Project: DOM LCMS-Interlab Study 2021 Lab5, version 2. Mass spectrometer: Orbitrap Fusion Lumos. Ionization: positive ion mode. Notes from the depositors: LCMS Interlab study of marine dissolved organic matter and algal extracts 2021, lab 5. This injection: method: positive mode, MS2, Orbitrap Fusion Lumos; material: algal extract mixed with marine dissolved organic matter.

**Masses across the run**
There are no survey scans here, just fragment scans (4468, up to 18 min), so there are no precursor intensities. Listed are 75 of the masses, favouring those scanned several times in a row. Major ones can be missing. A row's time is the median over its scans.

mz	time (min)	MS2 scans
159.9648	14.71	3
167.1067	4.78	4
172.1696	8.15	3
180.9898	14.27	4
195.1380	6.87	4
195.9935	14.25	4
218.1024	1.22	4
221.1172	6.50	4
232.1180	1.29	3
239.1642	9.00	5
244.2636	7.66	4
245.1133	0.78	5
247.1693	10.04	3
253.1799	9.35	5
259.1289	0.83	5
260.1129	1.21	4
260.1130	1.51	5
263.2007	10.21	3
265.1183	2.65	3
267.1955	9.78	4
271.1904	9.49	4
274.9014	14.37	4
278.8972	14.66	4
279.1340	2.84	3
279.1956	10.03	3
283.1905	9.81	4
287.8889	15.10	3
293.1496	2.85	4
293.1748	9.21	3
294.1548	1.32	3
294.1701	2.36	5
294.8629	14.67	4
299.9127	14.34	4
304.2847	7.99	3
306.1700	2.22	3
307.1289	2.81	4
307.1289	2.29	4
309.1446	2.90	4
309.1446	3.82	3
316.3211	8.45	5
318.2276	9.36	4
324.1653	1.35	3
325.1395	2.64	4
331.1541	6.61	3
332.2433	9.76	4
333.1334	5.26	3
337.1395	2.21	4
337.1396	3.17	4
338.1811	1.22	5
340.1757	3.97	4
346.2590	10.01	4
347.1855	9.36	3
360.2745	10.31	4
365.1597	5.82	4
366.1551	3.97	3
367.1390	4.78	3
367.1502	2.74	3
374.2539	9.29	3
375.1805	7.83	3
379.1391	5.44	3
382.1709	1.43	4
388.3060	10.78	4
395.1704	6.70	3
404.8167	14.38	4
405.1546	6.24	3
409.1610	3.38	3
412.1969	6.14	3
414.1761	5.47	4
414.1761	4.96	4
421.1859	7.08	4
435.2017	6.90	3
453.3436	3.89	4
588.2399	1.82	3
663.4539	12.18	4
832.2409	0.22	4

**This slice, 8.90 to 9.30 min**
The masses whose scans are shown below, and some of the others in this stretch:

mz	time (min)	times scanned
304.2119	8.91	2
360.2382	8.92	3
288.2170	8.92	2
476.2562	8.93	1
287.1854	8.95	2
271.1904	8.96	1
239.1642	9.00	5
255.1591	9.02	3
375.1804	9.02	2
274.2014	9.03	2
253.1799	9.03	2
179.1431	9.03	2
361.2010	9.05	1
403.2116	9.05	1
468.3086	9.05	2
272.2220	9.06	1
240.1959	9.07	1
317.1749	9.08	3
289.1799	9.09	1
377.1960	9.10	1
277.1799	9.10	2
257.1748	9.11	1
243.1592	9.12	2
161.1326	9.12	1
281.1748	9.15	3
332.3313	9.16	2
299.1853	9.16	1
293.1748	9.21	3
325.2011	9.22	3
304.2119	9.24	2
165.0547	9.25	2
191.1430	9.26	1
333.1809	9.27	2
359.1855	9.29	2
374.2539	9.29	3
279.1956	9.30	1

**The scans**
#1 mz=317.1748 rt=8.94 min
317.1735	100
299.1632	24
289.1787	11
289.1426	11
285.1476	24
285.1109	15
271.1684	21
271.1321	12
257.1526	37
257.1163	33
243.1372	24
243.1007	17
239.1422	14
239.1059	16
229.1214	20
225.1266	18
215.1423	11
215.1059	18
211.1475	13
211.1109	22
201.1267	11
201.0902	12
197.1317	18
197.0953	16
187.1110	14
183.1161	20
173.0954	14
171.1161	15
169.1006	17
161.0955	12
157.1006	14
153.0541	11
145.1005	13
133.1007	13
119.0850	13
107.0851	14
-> Ion formula C19H25O4+; adduct and structure open. Estimated probability 1.00.

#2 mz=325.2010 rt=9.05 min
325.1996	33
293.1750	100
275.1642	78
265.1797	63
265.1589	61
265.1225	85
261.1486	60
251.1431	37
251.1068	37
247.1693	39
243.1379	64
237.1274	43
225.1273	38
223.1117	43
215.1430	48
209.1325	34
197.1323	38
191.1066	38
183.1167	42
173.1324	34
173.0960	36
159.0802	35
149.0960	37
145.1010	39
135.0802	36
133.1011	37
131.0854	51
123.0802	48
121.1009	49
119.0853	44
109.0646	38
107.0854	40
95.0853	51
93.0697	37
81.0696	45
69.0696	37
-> Ion formula C18H29O5+; adduct and structure open. Estimated probability 0.98.

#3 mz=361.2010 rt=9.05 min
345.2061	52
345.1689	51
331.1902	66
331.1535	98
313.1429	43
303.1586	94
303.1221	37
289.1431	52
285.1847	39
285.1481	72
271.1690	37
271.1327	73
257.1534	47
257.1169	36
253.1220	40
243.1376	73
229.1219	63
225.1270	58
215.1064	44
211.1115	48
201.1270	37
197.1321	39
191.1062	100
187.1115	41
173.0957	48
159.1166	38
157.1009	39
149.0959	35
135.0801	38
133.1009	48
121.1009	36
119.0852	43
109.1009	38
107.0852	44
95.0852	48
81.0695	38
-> Ion formula C21H29O5+; adduct and structure open. Estimated probability 0.99.

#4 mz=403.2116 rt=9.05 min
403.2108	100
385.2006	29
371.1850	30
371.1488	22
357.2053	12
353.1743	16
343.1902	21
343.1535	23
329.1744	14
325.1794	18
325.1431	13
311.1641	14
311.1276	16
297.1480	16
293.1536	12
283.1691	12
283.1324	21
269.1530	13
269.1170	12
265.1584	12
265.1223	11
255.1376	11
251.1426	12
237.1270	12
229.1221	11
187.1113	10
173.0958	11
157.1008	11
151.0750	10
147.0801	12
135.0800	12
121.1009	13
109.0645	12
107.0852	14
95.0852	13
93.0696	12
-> Ion formula C23H31O6+; adduct and structure open. Estimated probability 1.00.

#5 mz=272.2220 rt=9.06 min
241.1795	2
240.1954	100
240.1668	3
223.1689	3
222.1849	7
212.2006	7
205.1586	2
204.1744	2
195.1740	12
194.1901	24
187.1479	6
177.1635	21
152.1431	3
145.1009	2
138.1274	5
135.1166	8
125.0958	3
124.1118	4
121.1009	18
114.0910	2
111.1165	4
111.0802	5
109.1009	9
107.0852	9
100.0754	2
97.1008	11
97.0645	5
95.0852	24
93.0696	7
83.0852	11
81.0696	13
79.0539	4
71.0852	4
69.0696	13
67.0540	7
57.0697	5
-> Ion formula C15H30NO3+; adduct and structure open. Estimated probability 1.00.

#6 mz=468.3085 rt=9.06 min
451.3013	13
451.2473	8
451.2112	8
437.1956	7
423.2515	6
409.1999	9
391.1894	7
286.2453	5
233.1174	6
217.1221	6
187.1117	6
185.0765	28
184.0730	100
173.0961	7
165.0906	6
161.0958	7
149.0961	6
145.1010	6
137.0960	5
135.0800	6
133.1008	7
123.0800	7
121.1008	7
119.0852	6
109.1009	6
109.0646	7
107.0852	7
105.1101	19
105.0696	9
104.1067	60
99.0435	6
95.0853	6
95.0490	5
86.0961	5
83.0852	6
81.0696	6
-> Level 3: LPC 14:0 | C22H46NO7P | [M+H]+.

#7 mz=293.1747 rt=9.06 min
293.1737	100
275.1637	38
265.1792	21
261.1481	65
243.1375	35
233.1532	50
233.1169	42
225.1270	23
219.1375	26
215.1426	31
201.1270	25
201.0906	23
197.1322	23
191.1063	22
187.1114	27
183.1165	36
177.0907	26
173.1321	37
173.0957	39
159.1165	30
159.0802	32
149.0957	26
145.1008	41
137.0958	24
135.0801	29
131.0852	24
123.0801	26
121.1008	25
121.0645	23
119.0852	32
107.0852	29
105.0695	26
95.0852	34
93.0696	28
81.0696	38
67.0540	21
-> Ion formula C17H25O4+; adduct and structure open. Estimated probability 0.99.

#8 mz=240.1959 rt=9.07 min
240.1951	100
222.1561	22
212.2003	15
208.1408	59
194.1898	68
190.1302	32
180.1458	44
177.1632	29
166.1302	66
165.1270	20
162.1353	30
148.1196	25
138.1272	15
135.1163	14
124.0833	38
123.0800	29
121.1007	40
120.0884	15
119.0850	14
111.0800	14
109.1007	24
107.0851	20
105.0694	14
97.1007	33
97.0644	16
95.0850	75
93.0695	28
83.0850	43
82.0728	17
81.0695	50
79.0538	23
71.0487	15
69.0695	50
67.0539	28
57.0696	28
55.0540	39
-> Ion formula C14H26NO2+; adduct and structure open. Estimated probability 0.99.

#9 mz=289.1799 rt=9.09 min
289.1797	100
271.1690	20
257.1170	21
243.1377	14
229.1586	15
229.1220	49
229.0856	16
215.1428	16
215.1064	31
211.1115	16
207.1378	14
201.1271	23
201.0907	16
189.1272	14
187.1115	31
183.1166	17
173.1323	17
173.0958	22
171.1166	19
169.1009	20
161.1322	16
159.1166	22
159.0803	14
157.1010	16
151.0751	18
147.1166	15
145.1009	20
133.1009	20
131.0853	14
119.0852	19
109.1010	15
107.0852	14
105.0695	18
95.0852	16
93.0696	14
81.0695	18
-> Ion formula C18H25O3+; adduct and structure open. Estimated probability 0.99.

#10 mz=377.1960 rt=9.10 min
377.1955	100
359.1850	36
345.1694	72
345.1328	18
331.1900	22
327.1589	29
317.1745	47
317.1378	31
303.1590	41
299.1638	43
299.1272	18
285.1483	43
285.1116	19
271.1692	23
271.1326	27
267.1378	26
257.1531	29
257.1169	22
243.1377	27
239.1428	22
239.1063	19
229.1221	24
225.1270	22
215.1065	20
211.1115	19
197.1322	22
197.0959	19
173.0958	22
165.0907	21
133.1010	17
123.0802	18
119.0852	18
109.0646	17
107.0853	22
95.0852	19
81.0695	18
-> Ion C21H29O6+, likely [M+H]+ of C21H28O6; structure open. Estimated probability 0.87.

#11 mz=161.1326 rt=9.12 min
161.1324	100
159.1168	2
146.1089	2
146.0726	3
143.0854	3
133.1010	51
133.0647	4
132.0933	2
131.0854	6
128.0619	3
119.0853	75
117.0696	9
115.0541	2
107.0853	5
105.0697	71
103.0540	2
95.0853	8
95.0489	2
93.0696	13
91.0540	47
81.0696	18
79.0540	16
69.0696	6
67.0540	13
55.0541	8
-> Ion formula C12H17+; adduct and structure open. Estimated probability 0.99.

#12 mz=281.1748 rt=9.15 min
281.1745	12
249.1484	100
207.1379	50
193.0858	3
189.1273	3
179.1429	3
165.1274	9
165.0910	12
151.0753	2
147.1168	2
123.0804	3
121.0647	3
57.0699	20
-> Ion formula C16H25O4+; adduct and structure open. Estimated probability 1.00.

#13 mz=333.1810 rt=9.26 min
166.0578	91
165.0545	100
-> Likely Isoxaben, CCC(C)(CC)c1cc(NC(=O)c2c(OC)cccc2OC)on1 (C18H24N2O4, [M+H]+). Estimated probability 0.85.
Possible structures for C18H24N2O4 [M+H]+ (probability): 0.85 Isoxaben, CCC(C)(CC)c1cc(NC(=O)c2c(OC)cccc2OC)on1 | 0.15 something else

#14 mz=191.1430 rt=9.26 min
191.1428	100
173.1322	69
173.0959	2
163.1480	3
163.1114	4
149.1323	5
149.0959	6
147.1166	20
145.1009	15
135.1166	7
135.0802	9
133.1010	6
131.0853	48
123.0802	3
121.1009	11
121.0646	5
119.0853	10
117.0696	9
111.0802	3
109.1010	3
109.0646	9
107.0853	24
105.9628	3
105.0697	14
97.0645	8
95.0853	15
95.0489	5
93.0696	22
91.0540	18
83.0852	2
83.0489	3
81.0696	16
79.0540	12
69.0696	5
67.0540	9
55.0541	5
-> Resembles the [M+H]+ spectrum of b-Caryophyllene oxide (C=C1CCC2OC2(C)CCC2C1CC2(C)C, m/z 221.1900); the precursor differs by -C2H6. Formula C13H18O, [M+H]+. The scaffold is a hypothesis.

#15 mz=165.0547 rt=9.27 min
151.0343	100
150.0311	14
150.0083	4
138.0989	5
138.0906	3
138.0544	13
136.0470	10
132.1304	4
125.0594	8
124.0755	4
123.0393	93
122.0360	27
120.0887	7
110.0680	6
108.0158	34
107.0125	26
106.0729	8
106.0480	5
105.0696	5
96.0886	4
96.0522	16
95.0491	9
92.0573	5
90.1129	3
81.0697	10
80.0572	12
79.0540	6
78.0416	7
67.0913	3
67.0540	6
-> Ion formula C9H9O3+; adduct and structure open. Some main peaks are unassigned, so the spectrum may be mixed.

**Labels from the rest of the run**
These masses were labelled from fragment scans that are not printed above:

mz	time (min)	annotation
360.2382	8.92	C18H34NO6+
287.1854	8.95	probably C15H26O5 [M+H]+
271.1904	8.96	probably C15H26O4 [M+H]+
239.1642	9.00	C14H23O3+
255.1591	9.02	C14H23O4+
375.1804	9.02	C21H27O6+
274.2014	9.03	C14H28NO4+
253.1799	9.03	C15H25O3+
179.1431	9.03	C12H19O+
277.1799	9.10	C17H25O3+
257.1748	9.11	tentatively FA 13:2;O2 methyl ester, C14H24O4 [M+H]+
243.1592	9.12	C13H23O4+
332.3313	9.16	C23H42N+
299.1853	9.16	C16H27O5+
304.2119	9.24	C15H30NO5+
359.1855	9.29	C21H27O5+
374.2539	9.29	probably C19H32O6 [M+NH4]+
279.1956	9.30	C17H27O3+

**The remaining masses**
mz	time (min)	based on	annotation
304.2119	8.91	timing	probably [M+NH4]+ of the molecule that gives 287.1854 (C15H26O5)
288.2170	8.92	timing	probably [M+NH4]+ of the molecule that gives 271.1904 (C15H26O4)
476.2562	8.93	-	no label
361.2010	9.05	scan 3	C21H29O5+
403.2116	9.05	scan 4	C23H31O6+
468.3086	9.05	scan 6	LPC 14:0, C22H46NO7P [M+H]+
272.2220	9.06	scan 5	C15H30NO3+
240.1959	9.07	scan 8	C14H26NO2+
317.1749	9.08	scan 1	C19H25O4+
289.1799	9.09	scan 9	C18H25O3+
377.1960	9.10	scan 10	probably C21H28O6 [M+H]+
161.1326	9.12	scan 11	C12H17+, in a PEG-type series, so probably a contaminant
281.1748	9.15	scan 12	C16H25O4+
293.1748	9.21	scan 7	C17H25O4+
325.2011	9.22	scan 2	C18H29O5+
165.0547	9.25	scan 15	probably C9H9O3+ (the spectrum may be mixed)
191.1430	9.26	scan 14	probably C13H18O [M+H]+
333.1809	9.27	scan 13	likely Isoxaben, C18H24N2O4 [M+H]+

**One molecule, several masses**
- At 8.95 min, 2 masses probably come from one molecule, C15H26O5: 287.1854 [M+H]+ and 304.2119 [M+NH4]+.
- At 8.96 min, 2 masses probably come from one molecule, C15H26O4: 271.1904 [M+H]+ and 288.2170 [M+NH4]+.